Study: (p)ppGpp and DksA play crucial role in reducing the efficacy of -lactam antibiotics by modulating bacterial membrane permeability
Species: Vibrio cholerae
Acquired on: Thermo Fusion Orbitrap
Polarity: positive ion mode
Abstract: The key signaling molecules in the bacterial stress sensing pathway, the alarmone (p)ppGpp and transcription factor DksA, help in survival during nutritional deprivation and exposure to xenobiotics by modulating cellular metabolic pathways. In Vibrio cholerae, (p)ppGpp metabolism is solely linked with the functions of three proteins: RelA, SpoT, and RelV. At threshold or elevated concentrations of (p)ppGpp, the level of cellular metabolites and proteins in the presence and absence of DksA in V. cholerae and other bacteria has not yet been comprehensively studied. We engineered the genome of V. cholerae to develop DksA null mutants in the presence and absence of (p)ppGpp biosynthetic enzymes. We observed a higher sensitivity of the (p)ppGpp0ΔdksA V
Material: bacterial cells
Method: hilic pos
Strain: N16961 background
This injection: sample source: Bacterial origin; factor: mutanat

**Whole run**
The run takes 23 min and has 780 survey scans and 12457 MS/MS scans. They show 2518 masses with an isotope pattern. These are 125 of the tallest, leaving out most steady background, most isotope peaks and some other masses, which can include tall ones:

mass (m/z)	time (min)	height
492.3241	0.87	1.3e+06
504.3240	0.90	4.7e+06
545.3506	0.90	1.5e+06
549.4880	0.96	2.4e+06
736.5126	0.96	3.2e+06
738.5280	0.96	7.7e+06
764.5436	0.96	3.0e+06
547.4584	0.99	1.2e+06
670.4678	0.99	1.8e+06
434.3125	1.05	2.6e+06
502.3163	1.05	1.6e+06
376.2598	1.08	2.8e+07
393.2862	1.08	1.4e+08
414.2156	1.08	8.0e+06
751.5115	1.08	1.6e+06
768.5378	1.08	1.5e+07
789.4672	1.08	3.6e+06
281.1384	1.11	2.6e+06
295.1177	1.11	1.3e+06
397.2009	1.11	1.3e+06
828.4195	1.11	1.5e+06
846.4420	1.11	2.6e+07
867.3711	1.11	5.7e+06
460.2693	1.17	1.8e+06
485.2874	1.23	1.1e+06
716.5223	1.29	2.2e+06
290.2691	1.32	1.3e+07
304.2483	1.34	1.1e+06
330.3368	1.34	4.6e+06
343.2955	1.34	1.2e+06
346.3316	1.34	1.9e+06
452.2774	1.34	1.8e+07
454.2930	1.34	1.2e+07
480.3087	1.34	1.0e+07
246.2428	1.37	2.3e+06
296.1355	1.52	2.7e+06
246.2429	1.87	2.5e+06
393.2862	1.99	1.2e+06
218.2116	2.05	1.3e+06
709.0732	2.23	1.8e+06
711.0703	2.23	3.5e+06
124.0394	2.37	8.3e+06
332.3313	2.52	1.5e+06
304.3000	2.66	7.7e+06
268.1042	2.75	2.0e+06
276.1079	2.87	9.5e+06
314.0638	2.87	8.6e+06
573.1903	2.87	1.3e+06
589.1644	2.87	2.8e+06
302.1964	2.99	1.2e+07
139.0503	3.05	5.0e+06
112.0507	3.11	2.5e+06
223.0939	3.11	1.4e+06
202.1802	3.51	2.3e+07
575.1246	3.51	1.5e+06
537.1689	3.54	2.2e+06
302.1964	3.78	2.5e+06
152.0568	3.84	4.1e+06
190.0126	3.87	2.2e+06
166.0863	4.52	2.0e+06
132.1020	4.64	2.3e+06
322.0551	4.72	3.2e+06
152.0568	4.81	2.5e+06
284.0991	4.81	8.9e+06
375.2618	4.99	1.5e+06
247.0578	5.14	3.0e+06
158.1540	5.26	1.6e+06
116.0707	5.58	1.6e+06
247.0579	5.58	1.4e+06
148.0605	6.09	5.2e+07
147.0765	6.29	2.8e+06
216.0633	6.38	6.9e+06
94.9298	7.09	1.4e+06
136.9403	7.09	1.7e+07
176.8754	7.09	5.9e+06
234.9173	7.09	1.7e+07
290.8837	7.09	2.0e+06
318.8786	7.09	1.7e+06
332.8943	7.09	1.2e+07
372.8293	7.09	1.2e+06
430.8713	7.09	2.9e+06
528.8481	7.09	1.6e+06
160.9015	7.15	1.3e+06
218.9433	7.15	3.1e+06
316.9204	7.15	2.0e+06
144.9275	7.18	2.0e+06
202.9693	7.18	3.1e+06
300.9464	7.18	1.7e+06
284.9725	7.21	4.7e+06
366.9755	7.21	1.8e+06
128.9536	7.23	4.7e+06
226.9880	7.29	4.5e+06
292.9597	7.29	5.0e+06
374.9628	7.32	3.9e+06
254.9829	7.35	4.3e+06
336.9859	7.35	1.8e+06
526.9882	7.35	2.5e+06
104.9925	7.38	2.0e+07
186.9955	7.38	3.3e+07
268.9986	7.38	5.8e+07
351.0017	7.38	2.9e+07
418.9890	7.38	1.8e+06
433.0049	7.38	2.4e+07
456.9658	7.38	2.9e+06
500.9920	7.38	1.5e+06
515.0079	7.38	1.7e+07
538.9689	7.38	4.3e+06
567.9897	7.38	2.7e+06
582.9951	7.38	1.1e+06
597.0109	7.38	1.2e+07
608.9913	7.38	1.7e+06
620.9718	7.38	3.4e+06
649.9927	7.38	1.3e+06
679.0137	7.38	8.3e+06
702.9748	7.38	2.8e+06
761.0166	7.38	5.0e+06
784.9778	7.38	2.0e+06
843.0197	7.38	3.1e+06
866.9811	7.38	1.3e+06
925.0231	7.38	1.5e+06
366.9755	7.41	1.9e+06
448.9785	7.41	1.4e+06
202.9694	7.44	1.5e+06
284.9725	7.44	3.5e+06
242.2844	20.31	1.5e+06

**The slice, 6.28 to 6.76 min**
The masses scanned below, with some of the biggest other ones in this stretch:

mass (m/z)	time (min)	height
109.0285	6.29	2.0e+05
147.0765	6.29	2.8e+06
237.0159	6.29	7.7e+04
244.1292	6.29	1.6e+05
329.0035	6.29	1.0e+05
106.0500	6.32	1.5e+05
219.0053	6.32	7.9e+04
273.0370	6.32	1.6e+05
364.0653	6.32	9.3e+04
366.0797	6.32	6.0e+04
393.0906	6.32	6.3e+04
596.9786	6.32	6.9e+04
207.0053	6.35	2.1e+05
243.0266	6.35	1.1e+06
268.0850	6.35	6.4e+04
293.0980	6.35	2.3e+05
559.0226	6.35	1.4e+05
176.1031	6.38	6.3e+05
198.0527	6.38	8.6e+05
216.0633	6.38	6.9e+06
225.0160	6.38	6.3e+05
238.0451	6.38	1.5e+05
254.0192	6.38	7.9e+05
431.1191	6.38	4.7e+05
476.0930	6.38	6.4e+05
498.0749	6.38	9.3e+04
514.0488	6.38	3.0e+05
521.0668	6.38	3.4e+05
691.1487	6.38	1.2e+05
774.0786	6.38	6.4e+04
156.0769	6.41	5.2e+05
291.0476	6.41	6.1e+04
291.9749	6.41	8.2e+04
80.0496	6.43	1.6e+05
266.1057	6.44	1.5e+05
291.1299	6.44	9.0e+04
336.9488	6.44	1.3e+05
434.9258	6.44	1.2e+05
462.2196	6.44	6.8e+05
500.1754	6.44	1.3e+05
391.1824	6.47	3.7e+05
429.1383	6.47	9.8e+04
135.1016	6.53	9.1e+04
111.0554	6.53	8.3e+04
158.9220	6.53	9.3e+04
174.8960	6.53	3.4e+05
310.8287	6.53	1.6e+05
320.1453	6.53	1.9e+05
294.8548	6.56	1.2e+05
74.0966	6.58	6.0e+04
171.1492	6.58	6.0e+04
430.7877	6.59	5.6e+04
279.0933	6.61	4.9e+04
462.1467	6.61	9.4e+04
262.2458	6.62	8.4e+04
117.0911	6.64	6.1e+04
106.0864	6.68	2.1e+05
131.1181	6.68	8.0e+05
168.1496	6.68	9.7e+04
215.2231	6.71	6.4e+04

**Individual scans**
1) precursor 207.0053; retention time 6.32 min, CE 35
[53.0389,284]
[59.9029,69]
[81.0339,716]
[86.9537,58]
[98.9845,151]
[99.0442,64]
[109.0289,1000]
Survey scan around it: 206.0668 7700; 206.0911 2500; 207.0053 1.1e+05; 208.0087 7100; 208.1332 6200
Ion formula C6H8O6P+; adduct and structure open. Estimated probability 1.00.
Annotated peaks:
- 109.0289 C6H5O2+ (loss of H3PO4)
- 99.0442 C5H7O2+
- 98.9845 H4O4P+
- 81.0339 C5H5O+
- 53.0389 C4H5+

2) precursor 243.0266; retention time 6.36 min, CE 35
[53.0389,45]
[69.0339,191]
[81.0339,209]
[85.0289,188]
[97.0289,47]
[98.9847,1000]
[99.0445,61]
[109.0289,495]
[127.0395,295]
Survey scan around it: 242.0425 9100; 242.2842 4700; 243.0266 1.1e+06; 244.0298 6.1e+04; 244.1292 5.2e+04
Ion formula C6H12O8P+; adduct and structure open. Estimated probability 1.00. Likely class: Organooxygen compounds.
Annotated peaks:
- 127.0395 C6H7O3+
- 109.0289 C6H5O2+
- 99.0445 C5H7O2+
- 98.9847 H4O4P+
- 97.0289 C5H5O2+
- 85.0289 C4H5O2+
- 81.0339 C5H5O+
- 69.0339 C4H5O+
- 53.0389 C4H5+

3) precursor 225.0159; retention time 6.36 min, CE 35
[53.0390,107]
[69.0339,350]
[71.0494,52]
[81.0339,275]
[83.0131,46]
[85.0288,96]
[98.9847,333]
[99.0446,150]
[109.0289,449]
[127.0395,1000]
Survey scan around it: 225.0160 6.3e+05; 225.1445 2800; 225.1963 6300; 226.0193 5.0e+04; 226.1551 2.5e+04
Elutes with scan 2, and the two masses fit one molecule, C6H11O8P, as [M+H]+ there and [M+H-H2O]+ here. So this ion is probably C6H10O7P+.
Annotated peaks:
- 127.0395 C6H7O3+ (loss of H3PO4)
- 109.0289 C6H5O2+
- 99.0446 C5H7O2+
- 98.9847 H4O4P+
- 85.0288 C4H5O2+
- 83.0131 C4H3O2+
- 81.0339 C5H5O+
- 71.0494 C4H7O+
- 69.0339 C4H5O+
- 53.0390 C4H5+

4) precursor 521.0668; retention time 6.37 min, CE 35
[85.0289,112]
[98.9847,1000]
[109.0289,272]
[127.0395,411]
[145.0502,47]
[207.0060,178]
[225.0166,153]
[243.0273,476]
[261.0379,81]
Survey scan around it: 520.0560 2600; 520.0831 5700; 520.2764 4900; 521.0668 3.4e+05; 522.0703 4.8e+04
Ion formula C12H27O18P2+; adduct and structure open. Estimated probability 0.99. Likely class: Organooxygen compounds.
Annotated peaks:
- 261.0379 C6H14O9P+
- 243.0273 C6H12O8P+
- 225.0166 C6H10O7P+
- 207.0060 C6H8O6P+
- 145.0502 C6H9O4+
- 127.0395 C6H7O3+
- 109.0289 C6H5O2+
- 98.9847 H4O4P+
- 85.0289 C4H5O2+

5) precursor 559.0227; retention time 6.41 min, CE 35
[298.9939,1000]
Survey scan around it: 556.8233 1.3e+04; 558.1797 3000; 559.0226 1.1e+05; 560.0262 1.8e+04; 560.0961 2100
Ion formula C12H26KO18P2+; adduct and structure open. Another ion of the same compound would help confirm this. Estimated probability 0.97.

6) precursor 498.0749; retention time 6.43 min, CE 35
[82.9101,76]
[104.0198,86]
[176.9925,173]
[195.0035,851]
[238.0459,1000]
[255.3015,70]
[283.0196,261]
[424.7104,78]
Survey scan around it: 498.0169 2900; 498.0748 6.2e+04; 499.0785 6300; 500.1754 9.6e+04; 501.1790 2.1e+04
No confident formula. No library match.

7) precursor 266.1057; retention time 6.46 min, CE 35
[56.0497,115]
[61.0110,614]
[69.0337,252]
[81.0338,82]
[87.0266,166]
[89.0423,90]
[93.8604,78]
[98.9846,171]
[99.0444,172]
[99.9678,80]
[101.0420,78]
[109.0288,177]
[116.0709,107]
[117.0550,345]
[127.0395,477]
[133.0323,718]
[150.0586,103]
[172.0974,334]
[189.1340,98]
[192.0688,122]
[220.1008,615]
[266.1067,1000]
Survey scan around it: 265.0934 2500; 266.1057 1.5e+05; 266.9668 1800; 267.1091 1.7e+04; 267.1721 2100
C10H20NO5S+; most likely C10H19NO5S as [M+H]+. No structure assigned. Estimated probability 0.95. Likely class: Carboxylic acids and derivatives.
Annotated peaks:
- 266.1067 C10H20NO5S+ precursor
- 220.1008 C9H18NO3S+ (loss of CH2O2)
- 192.0688 C7H14NO3S+ (loss of C3H6O2)
- 172.0974 C8H14NO3+ (loss of C2H6O2S)
- 150.0586 C5H12NO2S+
- 133.0323 C5H9O2S+
- 127.0395 C6H7O3+
- 117.0550 C5H9O3+
- 116.0709 C5H10NO2+
- 109.0288 C6H5O2+
- 101.0420 C5H9S+
- 99.0444 C5H7O2+
- 89.0423 C4H9S+
- 87.0266 C4H7S+
- 81.0338 C5H5O+
- 69.0337 C4H5O+
- 61.0110 C2H5S+
- 56.0497 C3H6N+

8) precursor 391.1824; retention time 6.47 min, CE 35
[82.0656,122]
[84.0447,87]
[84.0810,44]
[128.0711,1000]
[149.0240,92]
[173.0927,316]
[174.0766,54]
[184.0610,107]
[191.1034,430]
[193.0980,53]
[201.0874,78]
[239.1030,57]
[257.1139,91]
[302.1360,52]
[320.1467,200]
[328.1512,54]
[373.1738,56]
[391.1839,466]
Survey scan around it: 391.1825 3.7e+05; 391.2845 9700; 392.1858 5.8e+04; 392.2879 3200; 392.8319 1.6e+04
Tentatively alanyl-gamma-glutamyl-meso-diaminopimelic acid, CC(N)C(=O)NC(CCC(=O)NC(CCCC(N)C(=O)O)C(=O)O)C(=O)O or a related isomer (C15H26N4O8, [M+H]+). Estimated probability 0.63. Likely class: Carboxylic acids and derivatives.
Annotated peaks:
- 391.1839 C15H27N4O8+ precursor
- 373.1738 C15H25N4O7+ (loss of H2O)
- 328.1512 C14H22N3O6+ (loss of CH5NO2)
- 320.1467 C12H22N3O7+ (loss of C3H5NO)
- 302.1360 C12H20N3O6+ (loss of C3H7NO2)
- 257.1139 C11H17N2O5+
- 239.1030 C11H15N2O4+
- 201.0874 C8H13N2O4+
- 193.0980 C10H13N2O2+
- 191.1034 C7H15N2O4+
- 184.0610 C8H10NO4+
- 174.0766 C7H12NO4+
- 173.0927 C7H13N2O3+
- 149.0240 C8H5O3+
- 128.0711 C6H10NO2+
- 84.0810 C5H10N+
- 84.0447 C4H6NO+
- 82.0656 C5H8N+

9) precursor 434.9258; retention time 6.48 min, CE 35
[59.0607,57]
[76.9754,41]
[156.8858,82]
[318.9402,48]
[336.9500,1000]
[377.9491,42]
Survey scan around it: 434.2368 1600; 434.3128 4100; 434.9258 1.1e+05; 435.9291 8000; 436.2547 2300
Likely inorganic or metal-containing ion. Estimated probability 0.80.

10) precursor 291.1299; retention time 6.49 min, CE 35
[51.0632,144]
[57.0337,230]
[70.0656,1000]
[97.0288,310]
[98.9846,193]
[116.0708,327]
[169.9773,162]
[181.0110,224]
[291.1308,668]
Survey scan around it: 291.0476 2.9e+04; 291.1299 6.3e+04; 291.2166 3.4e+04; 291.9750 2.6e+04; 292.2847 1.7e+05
Tentatively Argininosuccinic acid, N=C(NCCCC(N)C(=O)O)NC(CC(=O)O)C(=O)O (C10H18N4O6, [M+H]+). Estimated probability 0.68. The spectrum may be mixed.
Annotated peaks:
- 291.1308 C10H19N4O6+ precursor
- 116.0708 C5H10NO2+
- 97.0288 C5H5O2+
- 70.0656 C4H8N+
- 57.0337 C3H5O+
Structure candidates for C10H18N4O6 [M+H]+, most likely first:
- Argininosuccinic acid, N=C(NCCCC(N)C(=O)O)NC(CC(=O)O)C(=O)O, p=0.68
- none of these, p=0.32

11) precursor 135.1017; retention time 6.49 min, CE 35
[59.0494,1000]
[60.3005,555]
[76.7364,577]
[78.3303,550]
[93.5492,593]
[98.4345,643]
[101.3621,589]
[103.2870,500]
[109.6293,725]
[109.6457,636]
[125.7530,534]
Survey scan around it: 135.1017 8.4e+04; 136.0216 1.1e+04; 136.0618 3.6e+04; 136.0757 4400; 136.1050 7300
Ion formula C6H15O3+; adduct and structure open. A better scan would help confirm this. Much of the strong signal is not assigned to this ion.

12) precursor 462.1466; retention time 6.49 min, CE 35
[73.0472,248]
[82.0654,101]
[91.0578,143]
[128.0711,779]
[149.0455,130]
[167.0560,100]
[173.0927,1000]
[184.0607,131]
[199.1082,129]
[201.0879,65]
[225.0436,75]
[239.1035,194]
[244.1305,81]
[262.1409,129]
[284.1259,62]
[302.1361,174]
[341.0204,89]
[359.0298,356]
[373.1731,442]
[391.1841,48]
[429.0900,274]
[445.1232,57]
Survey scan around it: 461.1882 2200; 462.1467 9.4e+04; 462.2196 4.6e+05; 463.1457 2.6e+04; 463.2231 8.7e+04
Likely siloxane background ion. Estimated probability 0.95. The spectrum may be mixed.

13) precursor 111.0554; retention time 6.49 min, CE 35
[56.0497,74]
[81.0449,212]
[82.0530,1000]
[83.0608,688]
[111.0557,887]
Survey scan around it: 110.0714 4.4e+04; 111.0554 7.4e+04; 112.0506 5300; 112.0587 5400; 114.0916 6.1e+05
Likely Imidazole-4-acetaldehyde, O=CCc1c[nH]cn1 (C5H6N2O, [M+H]+). Estimated probability 0.82. Likely class: Azoles.
Annotated peaks:
- 111.0557 C5H7N2O+ precursor
- 83.0608 C4H7N2+ (loss of CO)
- 81.0449 C4H5N2+ (loss of CH2O)
- 56.0497 C3H6N+ (loss of C2HNO)
Structure candidates for C5H6N2O [M+H]+, most likely first:
- Imidazole-4-acetaldehyde, O=CCc1c[nH]cn1, p=0.82
- none of these, p=0.18

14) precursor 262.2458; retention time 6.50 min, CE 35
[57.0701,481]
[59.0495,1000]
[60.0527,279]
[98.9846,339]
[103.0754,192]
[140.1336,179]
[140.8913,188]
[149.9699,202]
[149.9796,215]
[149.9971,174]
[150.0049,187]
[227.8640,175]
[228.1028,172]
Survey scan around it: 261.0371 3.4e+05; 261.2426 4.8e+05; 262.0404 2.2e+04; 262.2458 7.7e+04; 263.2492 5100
Ion formula C15H33O3+; adduct and structure open. What was isolated is the M+1 isotope of that ion.

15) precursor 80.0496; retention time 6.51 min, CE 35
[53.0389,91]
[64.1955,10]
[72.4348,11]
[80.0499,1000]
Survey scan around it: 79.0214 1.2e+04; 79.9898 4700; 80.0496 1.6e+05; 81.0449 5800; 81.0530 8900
Ion formula C5H6N+; adduct and structure open. A better scan would help confirm this. Estimated probability 0.97.
Annotated peaks:
- 80.0499 C5H6N+ precursor
- 53.0389 C4H5+ (loss of HCN)

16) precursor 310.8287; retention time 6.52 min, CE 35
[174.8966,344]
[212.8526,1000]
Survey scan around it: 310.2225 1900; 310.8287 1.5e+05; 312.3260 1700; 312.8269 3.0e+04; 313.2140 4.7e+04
Likely inorganic or metal-containing ion. A better scan would help confirm this. Estimated probability 0.78.

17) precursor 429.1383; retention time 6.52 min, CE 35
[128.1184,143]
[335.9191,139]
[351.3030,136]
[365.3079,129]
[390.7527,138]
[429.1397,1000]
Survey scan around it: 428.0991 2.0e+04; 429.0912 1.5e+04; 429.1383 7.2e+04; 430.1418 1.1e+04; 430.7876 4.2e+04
Appears at about the same time as scan 8, and the two masses fit one molecule, C15H26N4O8, as [M+H]+ there and [M+K]+ here. So this ion is probably C15H26KN4O8+.

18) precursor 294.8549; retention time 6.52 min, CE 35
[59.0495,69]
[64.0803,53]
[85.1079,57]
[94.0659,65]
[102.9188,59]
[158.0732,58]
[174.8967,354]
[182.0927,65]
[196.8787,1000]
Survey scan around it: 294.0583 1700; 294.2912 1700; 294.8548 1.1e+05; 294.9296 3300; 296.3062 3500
Likely inorganic or metal-containing ion. A better scan would help confirm this. Estimated probability 0.78.

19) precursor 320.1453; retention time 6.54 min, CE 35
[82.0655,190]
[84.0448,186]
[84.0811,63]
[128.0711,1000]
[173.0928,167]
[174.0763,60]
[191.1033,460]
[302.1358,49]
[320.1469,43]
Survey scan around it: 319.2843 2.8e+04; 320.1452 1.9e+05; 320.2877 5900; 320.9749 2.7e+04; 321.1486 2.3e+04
Ion formula C12H22N3O7+; adduct and structure open. Estimated probability 1.00. Likely class: Carboxylic acids and derivatives.
Annotated peaks:
- 320.1469 C12H22N3O7+ precursor
- 302.1358 C12H20N3O6+ (loss of H2O)
- 191.1033 C7H15N2O4+
- 174.0763 C7H12NO4+
- 173.0928 C7H13N2O3+
- 128.0711 C6H10NO2+
- 84.0811 C5H10N+
- 84.0448 C4H6NO+
- 82.0655 C5H8N+

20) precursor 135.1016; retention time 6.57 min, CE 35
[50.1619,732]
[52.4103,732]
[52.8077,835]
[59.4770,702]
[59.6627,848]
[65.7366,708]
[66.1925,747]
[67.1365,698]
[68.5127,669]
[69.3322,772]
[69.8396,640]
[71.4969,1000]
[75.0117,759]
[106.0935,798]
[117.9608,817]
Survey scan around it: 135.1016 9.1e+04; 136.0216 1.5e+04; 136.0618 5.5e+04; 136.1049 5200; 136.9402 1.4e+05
Best ion formula, uncertain: C6H15O3+. Much of the strong signal is not assigned to this ion.

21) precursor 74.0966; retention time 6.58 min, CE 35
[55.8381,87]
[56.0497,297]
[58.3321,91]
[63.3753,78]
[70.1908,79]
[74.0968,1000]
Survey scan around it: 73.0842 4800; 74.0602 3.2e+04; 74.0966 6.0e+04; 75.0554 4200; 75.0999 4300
Ion formula C4H12N+; adduct and structure open. A better scan would help confirm this.

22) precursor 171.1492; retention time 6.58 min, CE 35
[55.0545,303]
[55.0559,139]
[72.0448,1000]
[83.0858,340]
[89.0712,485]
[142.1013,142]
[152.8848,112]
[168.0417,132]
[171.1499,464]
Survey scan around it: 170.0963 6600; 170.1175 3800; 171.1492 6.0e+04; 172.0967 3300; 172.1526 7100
C9H19N2O+; most likely C9H18N2O as [M+H]+. No structure assigned. Estimated probability 0.87.
Annotated peaks:
- 171.1499 C9H19N2O+ precursor
- 89.0712 C3H9N2O+ (loss of C6H10)
- 83.0858 C6H11+ (loss of C3H8N2O)
- 72.0448 C3H6NO+ (loss of C6H13N)
- 55.0545 C4H7+
Structure candidates for C9H18N2O [M+H]+, most likely first:
- 3-Cyclohexyl-1,1-dimethylurea, CN(C)C(=O)NC1CCCCC1, p=0.13
- none of these, p=0.87

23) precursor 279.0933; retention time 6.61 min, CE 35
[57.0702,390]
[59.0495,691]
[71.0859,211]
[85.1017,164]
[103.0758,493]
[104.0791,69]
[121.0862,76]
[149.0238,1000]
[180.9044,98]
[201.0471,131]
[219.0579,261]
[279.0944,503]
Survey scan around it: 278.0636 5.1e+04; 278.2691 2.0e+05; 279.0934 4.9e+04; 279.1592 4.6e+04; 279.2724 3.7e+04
Best ion formula, uncertain: C18H16OP+. The spectrum may be mixed.

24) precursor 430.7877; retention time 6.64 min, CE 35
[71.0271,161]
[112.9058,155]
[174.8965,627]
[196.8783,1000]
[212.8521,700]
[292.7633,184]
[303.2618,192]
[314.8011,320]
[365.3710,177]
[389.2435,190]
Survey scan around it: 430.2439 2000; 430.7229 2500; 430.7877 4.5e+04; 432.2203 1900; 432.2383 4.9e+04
Likely inorganic or metal-containing ion. Estimated probability 0.80.

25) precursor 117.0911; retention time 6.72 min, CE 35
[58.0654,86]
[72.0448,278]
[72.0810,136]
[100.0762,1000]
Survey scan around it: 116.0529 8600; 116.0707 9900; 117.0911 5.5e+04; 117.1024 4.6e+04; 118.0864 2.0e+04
Best ion formula, uncertain: C6H13O2+. Possibly formed in the source. Much of the strong signal is not assigned to this ion. The spectrum may be mixed.

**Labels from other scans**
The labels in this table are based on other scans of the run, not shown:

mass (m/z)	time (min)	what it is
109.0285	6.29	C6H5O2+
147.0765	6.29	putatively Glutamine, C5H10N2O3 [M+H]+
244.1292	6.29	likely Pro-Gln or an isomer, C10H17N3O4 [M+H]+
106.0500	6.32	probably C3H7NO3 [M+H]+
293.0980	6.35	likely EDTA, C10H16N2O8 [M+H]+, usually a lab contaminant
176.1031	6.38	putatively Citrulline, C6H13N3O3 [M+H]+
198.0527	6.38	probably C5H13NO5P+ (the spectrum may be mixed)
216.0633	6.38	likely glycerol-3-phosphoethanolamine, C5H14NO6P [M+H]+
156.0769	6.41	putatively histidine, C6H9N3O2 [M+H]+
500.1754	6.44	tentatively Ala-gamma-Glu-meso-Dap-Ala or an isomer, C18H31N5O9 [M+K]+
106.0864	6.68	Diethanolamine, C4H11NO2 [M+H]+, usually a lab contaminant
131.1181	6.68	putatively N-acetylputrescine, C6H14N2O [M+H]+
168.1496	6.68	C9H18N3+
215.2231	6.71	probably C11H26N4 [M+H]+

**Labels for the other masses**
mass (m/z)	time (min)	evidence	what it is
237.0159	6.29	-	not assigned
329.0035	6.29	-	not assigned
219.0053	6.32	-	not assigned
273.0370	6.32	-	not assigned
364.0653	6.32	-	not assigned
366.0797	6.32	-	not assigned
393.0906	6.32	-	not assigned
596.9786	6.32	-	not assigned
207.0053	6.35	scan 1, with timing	C6H8O6P+, probably an in-source fragment of the molecule that gives 521.0668 (C12H27O18P2+)
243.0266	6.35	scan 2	C6H12O8P+
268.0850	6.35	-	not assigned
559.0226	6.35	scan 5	probably C12H26KO18P2+
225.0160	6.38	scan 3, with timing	C6H10O7P+, probably an in-source fragment of the molecule that gives 521.0668 (C12H27O18P2+)
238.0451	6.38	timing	probably [M+Na]+ of the molecule that gives 216.0633 (likely glycerol-3-phosphoethanolamine)
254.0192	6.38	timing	probably [M+K]+ of the molecule that gives 216.0633 (likely glycerol-3-phosphoethanolamine)
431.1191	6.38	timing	probably [2M+H]+ of the molecule that gives 216.0633 (likely glycerol-3-phosphoethanolamine)
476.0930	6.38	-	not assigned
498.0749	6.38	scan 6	not assigned
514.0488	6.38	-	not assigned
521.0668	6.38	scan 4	C12H27O18P2+
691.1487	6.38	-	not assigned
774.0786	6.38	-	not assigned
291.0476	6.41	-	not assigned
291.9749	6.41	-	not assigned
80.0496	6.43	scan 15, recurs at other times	probably C5H6N+ (perhaps background, or a peak's tail)
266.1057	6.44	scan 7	probably C10H19NO5S [M+H]+
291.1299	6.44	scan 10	tentatively Argininosuccinic acid, C10H18N4O6 [M+H]+ (the spectrum may be mixed)
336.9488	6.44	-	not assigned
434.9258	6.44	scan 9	probably an inorganic or metal-containing ion
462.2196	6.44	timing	probably [M+H]+ of the molecule that gives 500.1754 (tentatively Ala-gamma-Glu-meso-Dap-Ala or an isomer)
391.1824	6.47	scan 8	tentatively alanyl-gamma-glutamyl-meso-diaminopimelic acid or an isomer, C15H26N4O8 [M+H]+
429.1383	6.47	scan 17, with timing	probably [M+K]+ of the molecule that gives 391.1824 (C15H26N4O8)
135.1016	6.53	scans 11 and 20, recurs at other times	probably C6H15O3+ (the spectrum may be mixed) (perhaps background, or a peak's tail)
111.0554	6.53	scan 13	likely Imidazole-4-acetaldehyde, C5H6N2O [M+H]+
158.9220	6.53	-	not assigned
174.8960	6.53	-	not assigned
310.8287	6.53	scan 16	probably an inorganic or metal-containing ion
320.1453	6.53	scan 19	C12H22N3O7+
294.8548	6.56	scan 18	probably an inorganic or metal-containing ion
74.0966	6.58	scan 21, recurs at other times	probably C4H12N+ (perhaps background, or a peak's tail)
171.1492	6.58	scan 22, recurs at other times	probably C9H18N2O [M+H]+ (perhaps background, or a peak's tail)
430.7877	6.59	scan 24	probably an inorganic or metal-containing ion
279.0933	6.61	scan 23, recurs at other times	tentatively C18H16OP+ (the spectrum may be mixed) (perhaps background, or a peak's tail)
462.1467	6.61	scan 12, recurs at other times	probably a siloxane background ion (perhaps background, or a peak's tail)
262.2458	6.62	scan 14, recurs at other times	perhaps an isotope peak of C15H33O3+ (perhaps background, or a peak's tail)
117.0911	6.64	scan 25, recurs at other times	tentatively C6H13O2+ (the spectrum may be mixed) (perhaps background, or a peak's tail)

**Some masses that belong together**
- At 6.38 min, 4 masses probably come from one molecule, likely glycerol-3-phosphoethanolamine (C5H14NO6P): 216.0633 [M+H]+, 238.0451 [M+Na]+, 254.0192 [M+K]+ and 431.1191 [2M+H]+.
- At 6.44 min, 2 masses probably come from one molecule, tentatively Ala-gamma-Glu-meso-Dap-Ala or an isomer (C18H31N5O9): 500.1754 [M+K]+ and 462.2196 [M+H]+.
- At 6.47 min, 2 masses probably come from one molecule, tentatively alanyl-gamma-glutamyl-meso-diaminopimelic acid or an isomer (C15H26N4O8): 391.1824 [M+H]+ and 429.1383 [M+K]+.